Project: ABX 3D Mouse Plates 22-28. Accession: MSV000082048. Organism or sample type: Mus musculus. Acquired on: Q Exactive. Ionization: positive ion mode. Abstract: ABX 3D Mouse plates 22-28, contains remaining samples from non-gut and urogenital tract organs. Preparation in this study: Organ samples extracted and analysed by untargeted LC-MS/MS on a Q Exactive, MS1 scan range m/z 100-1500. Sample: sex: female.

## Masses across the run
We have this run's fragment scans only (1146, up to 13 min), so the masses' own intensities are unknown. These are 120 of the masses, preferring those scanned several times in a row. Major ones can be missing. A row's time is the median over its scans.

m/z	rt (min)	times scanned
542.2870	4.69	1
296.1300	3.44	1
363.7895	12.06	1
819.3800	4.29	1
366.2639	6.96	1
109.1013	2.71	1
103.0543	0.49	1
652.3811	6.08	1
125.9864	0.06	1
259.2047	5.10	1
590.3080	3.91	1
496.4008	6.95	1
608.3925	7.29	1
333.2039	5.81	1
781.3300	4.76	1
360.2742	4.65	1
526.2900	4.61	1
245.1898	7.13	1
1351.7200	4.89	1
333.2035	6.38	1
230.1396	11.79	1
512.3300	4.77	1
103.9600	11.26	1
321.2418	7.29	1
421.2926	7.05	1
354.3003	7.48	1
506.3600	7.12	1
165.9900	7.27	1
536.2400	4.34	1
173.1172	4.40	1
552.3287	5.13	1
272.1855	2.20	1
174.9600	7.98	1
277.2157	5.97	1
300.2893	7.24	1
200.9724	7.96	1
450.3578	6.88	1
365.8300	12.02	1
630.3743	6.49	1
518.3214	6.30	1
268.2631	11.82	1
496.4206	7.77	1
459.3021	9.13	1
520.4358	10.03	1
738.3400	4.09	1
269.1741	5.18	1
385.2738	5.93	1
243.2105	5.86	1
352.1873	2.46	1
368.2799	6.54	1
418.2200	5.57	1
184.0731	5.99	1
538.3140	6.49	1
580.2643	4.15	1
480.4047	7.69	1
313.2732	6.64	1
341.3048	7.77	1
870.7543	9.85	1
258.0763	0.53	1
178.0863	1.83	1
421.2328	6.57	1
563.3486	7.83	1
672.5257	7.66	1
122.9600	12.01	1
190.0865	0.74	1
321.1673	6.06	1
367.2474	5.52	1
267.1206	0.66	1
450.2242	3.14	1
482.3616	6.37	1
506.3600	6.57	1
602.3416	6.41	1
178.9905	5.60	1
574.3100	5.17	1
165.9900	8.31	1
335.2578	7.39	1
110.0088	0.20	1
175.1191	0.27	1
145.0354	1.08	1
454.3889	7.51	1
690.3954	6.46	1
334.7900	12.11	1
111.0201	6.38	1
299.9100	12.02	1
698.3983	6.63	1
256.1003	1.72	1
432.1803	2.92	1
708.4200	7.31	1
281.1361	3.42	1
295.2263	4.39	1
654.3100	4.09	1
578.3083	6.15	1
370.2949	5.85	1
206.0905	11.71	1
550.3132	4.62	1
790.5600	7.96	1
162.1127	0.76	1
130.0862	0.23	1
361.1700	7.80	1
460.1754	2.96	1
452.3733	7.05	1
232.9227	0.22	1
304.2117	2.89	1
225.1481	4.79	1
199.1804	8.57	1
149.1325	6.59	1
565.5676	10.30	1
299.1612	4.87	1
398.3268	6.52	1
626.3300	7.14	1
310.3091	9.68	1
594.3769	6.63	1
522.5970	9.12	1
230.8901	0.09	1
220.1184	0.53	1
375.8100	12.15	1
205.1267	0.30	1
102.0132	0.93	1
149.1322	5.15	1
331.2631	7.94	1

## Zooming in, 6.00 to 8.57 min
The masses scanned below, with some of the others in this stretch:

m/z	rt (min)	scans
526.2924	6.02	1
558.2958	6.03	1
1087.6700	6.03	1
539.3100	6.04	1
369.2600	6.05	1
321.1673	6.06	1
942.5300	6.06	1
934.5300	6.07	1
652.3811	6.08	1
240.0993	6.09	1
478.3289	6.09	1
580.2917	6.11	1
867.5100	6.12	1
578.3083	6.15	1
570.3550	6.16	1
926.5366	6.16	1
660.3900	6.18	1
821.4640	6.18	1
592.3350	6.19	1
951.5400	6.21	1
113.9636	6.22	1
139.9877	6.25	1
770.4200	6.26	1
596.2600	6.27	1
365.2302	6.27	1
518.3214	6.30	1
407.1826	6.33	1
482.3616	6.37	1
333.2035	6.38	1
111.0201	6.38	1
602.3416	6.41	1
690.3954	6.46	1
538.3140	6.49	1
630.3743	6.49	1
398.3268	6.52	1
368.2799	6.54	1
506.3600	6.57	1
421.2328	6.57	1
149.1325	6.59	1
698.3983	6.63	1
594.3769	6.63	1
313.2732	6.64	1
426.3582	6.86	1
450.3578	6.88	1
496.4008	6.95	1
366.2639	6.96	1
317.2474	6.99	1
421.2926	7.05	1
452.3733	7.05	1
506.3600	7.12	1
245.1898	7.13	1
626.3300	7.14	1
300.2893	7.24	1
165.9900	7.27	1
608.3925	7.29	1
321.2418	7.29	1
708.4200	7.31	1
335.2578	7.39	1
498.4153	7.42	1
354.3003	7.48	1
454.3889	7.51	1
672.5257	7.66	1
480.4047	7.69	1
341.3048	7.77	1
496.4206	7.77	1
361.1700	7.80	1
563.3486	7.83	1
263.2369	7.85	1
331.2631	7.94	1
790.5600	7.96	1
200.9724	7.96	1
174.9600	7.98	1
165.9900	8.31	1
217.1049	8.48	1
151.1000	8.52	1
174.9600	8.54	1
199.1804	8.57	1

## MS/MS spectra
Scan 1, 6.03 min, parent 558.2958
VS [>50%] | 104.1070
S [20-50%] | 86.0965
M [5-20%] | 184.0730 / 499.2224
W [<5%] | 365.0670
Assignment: A weak lead: LPC 18:2, C26H50NO7P, [M+K]+.
Peaks: 499.2224 C23H41KO7P+ loss of C3H9N | 104.1070 C5H14NO+ | 86.0965 C5H12N+

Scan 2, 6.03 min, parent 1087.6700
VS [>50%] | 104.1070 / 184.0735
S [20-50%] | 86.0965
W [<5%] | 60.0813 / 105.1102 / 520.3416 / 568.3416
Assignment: Ion formula probably C56H101N2O14P2+.
Peaks: 184.0735 C5H15NO4P+ | 104.1070 C5H14NO+ | 86.0965 C5H12N+

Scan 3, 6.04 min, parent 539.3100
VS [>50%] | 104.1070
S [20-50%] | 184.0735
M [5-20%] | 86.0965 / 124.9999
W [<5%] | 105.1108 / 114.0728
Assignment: Ion formula probably C24H48N2O9P+. This ion alone may not settle the call.
Peaks: 184.0735 C5H15NO4P+ | 124.9999 C2H6O4P+ | 104.1070 C5H14NO+ | 86.0965 C5H12N+

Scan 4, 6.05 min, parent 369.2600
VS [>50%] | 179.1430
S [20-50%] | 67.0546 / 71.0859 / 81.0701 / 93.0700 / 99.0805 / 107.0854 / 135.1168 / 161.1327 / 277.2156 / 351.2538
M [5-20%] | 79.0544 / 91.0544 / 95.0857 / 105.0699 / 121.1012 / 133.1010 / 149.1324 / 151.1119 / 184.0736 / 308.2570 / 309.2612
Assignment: By mass alone: 161.1327 C12H17+, 149.1324 C11H17+, 135.1168 C10H15+, 133.1010 C10H13+, 121.1012 C9H13+, 107.0854 C8H11+, 105.0699 C8H9+, 95.0857 C7H11+, 93.0700 C7H9+, 91.0544 C7H7+, 81.0701 C6H9+, 79.0544 C6H7+, 71.0859 C5H11+, 67.0546 C5H7+.

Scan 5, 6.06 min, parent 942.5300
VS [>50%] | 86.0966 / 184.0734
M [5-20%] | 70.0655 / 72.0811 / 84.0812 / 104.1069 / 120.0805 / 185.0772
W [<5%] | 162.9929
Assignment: By mass alone: 120.0805 C8H10N+, 104.1069 C5H14NO+, 86.0966 C5H12N+, 84.0812 C5H10N+, 72.0811 C4H10N+, 70.0655 C4H8N+.

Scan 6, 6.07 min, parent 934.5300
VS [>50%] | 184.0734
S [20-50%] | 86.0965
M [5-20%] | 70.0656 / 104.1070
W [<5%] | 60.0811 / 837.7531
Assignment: By mass alone: 104.1070 C5H14NO+, 86.0965 C5H12N+, 70.0656 C4H8N+.

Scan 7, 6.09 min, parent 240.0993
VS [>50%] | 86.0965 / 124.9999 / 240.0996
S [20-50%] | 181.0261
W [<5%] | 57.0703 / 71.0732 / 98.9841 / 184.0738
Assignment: Tentatively C[N+](C)(C)CCOP(=O)(O)OCCC=O or a related isomer (C8H19NO5P, [M]+). Likely class: Organic phosphoric acids and derivatives.
Peaks: 240.0996 C8H19NO5P+ precursor | 181.0261 C5H10O5P+ loss of C3H9N | 124.9999 C2H6O4P+ loss of C6H13NO | 86.0965 C5H12N+ loss of C3H7O5P

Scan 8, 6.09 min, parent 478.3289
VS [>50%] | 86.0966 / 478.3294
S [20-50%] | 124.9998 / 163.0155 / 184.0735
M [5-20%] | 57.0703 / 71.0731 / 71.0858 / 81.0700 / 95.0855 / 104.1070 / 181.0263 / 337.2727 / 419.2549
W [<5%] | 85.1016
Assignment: Likely the lipid LPC 16:0 (C24H50NO7P, [M+H-H2O]+).
Peaks: 478.3294 C24H49NO6P+ precursor | 419.2549 C21H40O6P+ loss of C3H9N | 337.2727 C21H37O3+ | 184.0735 C5H15NO4P+ | 181.0263 C5H10O5P+ | 163.0155 C5H8O4P+ | 124.9998 C2H6O4P+ | 104.1070 C5H14NO+ | 95.0855 C7H11+ | 86.0966 C5H12N+ | 81.0700 C6H9+ | 71.0858 C5H11+ | 57.0703 C4H9+

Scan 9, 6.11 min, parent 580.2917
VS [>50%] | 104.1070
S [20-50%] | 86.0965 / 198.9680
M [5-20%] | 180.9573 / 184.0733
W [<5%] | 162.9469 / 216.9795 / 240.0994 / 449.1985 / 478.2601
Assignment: By mass alone: 104.1070 C5H14NO+, 86.0965 C5H12N+. Candidate ion formulas, none certain: C28H47NNaO8S+ 0.43.

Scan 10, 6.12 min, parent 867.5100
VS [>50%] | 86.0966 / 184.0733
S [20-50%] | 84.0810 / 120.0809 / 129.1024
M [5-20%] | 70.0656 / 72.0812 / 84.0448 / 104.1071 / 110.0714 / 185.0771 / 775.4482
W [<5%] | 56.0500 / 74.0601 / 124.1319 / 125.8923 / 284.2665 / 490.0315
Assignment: By mass alone: 120.0809 C8H10N+, 104.1071 C5H14NO+, 86.0966 C5H12N+, 84.0810 C5H10N+, 84.0448 C4H6NO+, 72.0812 C4H10N+, 70.0656 C4H8N+.

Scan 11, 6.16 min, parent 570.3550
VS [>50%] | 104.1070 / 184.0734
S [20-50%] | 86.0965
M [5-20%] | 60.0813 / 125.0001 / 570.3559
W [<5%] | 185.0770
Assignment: [M+H]+ of LPC 22:5, C30H52NO7P (rule-based lipid annotation).
Peaks: 570.3559 C30H53NO7P+ precursor | 184.0734 C5H15NO4P+ | 125.0001 C2H6O4P+ | 104.1070 C5H14NO+ | 86.0965 C5H12N+ | 60.0813 C3H10N+

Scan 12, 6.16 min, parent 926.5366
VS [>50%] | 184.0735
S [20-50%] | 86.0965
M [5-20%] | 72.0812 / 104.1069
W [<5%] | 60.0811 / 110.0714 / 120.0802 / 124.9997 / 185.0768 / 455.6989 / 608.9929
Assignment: By mass alone: 104.1069 C5H14NO+, 86.0965 C5H12N+, 72.0812 C4H10N+.

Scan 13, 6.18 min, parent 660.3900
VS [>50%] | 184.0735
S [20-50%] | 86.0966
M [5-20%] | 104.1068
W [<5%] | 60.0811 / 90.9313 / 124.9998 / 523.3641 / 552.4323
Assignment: Ion formula probably C33H59NO10P+.
Peaks: 184.0735 C5H15NO4P+ | 104.1068 C5H14NO+ | 86.0966 C5H12N+

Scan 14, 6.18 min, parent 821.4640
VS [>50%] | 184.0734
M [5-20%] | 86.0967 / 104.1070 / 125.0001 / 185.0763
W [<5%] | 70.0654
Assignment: By mass alone: 104.1070 C5H14NO+, 86.0967 C5H12N+.

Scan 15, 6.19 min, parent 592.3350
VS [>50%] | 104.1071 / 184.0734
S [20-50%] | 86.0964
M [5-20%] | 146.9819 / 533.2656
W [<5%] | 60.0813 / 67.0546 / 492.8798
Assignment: Appears at about the same time as scan 11, and the two masses fit one molecule, C30H52NO7P, as [M+H]+ there and [M+Na]+ here. Likely the lipid LPC 22:5 (C30H52NO7P, [M+Na]+).
Peaks: 533.2656 C27H43NaO7P+ loss of C3H9N | 146.9819 C2H5NaO4P+ | 104.1071 C5H14NO+ | 86.0964 C5H12N+ | 60.0813 C3H10N+

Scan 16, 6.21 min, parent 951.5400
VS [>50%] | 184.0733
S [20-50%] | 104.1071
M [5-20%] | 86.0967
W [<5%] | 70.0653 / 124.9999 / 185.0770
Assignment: By mass alone: 104.1071 C5H14NO+, 86.0967 C5H12N+.

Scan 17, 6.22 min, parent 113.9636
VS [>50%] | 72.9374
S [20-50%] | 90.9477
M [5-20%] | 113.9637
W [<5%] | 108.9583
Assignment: Reads as iron adduct ion (FeC2H4NO+).

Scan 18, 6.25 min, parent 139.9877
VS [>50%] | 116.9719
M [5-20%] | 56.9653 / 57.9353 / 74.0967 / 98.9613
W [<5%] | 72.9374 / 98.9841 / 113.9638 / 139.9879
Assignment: Likely inorganic or metal-containing ion.

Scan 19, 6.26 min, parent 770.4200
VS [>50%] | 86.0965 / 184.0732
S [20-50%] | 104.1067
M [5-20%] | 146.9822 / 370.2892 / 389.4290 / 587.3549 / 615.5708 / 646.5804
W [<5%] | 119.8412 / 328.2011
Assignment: By mass alone: 104.1067 C5H14NO+, 86.0965 C5H12N+.

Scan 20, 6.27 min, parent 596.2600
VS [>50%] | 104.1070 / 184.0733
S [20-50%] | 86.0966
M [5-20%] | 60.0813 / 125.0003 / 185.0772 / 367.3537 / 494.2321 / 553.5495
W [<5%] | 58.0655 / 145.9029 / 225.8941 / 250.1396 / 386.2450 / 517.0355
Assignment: By mass alone: 104.1070 C5H14NO+, 86.0966 C5H12N+, 60.0813 C3H10N+.

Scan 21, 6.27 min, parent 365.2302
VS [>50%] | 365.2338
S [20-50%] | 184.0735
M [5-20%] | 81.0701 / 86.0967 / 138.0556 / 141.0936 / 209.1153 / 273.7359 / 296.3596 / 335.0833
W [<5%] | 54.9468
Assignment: By mass alone: 138.0556 C7H8NO2+, 86.0967 C5H12N+, 81.0701 C6H9+.

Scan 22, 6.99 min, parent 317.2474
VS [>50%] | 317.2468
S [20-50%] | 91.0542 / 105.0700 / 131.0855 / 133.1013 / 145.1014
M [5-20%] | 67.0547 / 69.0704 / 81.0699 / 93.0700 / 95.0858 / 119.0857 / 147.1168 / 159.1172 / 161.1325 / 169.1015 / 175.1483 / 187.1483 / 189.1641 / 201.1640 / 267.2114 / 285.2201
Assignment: Composition C21H33O2+; not identified further.
Peaks: 317.2468 C21H33O2+ precursor | 285.2201 C20H29O+ loss of CH4O | 267.2114 C20H27+ | 201.1640 C15H21+ loss of C6H12O2 | 189.1641 C14H21+ loss of C7H12O2 | 187.1483 C14H19+ loss of C7H14O2 | 175.1483 C13H19+ loss of C8H14O2 | 169.1015 C13H13+ | 161.1325 C12H17+ loss of C9H16O2 | 159.1172 C12H15+ loss of C9H18O2 | 147.1168 C11H15+ loss of C10H18O2 | 145.1014 C11H13+ loss of C10H20O2 | 133.1013 C10H13+ loss of C11H20O2 | 131.0855 C10H11+ loss of C11H22O2 | 119.0857 C9H11+ loss of C12H22O2 | 105.0700 C8H9+ | 95.0858 C7H11+ | 93.0700 C7H9+ | 91.0542 C7H7+ | 81.0699 C6H9+ | 69.0704 C5H9+ | 67.0547 C5H7+

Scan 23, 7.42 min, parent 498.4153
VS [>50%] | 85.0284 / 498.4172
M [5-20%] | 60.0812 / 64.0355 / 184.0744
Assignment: A weak lead: CAR 22:1;O, C29H55NO5, [M+H]+. This scan alone may not settle the call.
Peaks: 498.4172 C29H56NO5+ precursor | 85.0284 C4H5O2+ | 60.0812 C3H10N+

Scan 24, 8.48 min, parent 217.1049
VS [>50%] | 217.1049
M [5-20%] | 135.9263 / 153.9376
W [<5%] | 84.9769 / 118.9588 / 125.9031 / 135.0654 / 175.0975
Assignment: Likely inorganic or metal-containing ion. This scan alone may not settle the call.

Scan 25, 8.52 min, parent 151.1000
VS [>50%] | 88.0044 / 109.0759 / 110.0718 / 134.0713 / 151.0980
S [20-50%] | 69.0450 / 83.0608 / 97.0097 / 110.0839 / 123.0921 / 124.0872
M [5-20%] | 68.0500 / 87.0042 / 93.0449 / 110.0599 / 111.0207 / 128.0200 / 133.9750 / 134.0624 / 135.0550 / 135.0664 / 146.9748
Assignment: Ion formula probably C7H11N4+.
Peaks: 151.0980 C7H11N4+ precursor | 135.0664 C6H7N4+ loss of CH4 | 134.0713 C7H8N3+ loss of NH3 | 124.0872 C6H10N3+ loss of HCN | 110.0718 C5H8N3+ loss of C2H3N | 109.0759 C6H9N2+ loss of CH2N2 | 93.0449 C5H5N2+ loss of C2H6N2 | 83.0608 C4H7N2+ loss of C3H4N2 | 69.0450 C3H5N2+ loss of C4H6N2 | 68.0500 C4H6N+ loss of C3H5N3

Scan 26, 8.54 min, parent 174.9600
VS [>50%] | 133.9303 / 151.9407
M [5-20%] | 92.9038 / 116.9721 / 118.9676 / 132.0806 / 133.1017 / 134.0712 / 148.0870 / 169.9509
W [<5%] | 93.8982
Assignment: Likely inorganic or metal-containing ion. This scan alone may not settle the call.

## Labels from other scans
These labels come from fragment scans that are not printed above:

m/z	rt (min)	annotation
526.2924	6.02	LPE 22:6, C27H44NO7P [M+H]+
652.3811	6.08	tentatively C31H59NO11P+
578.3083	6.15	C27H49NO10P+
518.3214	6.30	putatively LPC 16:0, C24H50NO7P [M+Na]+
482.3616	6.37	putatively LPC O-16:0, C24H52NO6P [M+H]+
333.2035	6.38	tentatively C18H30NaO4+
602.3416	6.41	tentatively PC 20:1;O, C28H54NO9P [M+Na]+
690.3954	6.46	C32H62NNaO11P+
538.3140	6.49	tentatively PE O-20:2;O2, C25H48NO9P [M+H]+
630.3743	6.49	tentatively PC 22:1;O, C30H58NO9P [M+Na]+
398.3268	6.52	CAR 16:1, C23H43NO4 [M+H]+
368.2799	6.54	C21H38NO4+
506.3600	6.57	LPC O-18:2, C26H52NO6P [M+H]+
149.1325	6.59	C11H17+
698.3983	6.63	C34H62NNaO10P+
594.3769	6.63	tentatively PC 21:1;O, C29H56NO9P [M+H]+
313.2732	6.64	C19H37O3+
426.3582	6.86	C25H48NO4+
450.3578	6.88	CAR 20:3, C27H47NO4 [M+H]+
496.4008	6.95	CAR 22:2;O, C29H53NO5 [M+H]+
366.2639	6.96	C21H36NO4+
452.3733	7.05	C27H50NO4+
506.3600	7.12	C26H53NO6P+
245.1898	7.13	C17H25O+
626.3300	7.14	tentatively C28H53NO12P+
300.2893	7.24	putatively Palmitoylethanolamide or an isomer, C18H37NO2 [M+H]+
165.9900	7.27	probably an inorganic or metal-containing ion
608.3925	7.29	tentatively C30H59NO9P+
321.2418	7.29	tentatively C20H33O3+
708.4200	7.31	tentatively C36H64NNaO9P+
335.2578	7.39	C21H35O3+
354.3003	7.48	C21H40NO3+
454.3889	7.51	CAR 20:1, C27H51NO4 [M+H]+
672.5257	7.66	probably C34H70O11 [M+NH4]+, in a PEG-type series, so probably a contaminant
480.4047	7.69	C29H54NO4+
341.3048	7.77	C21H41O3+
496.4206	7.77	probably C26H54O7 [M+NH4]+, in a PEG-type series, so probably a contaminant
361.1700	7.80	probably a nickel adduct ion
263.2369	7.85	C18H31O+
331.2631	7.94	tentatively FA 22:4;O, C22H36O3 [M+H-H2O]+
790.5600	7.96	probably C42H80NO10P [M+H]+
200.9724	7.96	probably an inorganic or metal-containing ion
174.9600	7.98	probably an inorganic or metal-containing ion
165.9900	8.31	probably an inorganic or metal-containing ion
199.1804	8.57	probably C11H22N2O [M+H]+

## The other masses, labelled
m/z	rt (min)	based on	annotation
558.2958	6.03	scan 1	tentatively LPC 18:2, C26H50NO7P [M+K]+
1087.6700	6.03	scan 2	tentatively C56H101N2O14P2+
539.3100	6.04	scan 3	tentatively C24H48N2O9P+
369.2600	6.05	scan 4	not assigned
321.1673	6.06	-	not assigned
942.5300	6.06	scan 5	not assigned
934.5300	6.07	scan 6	not assigned
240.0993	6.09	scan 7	tentatively C[N+](C)(C)CCOP(=O)(O)OCCC=O or an isomer, C8H19NO5P [M]+
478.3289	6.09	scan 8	likely LPC 16:0, C24H50NO7P [M+H-H2O]+
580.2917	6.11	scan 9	not assigned
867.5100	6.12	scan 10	not assigned
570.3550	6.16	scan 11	LPC 22:5, C30H52NO7P [M+H]+
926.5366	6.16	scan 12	not assigned
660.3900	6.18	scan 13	tentatively C33H59NO10P+
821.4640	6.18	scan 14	not assigned
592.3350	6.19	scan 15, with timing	probably [M+Na]+ of the molecule that gives 570.3550 (LPC 22:5)
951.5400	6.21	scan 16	not assigned
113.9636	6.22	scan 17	probably an iron adduct ion
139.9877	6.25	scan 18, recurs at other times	probably an inorganic or metal-containing ion (perhaps background, or a peak's tail)
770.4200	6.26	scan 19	not assigned
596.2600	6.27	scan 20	not assigned
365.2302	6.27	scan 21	not assigned
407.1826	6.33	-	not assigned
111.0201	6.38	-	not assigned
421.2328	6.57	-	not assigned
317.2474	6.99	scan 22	C21H33O2+
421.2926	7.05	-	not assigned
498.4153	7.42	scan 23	tentatively CAR 22:1;O, C29H55NO5 [M+H]+
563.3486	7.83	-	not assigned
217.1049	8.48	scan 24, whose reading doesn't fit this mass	not assigned
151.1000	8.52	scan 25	tentatively C7H11N4+
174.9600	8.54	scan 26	probably an inorganic or metal-containing ion

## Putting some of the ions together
- At 6.16 min, 2 masses probably come from one molecule, LPC 22:5 (C30H52NO7P): 570.3550 [M+H]+ and 592.3350 [M+Na]+.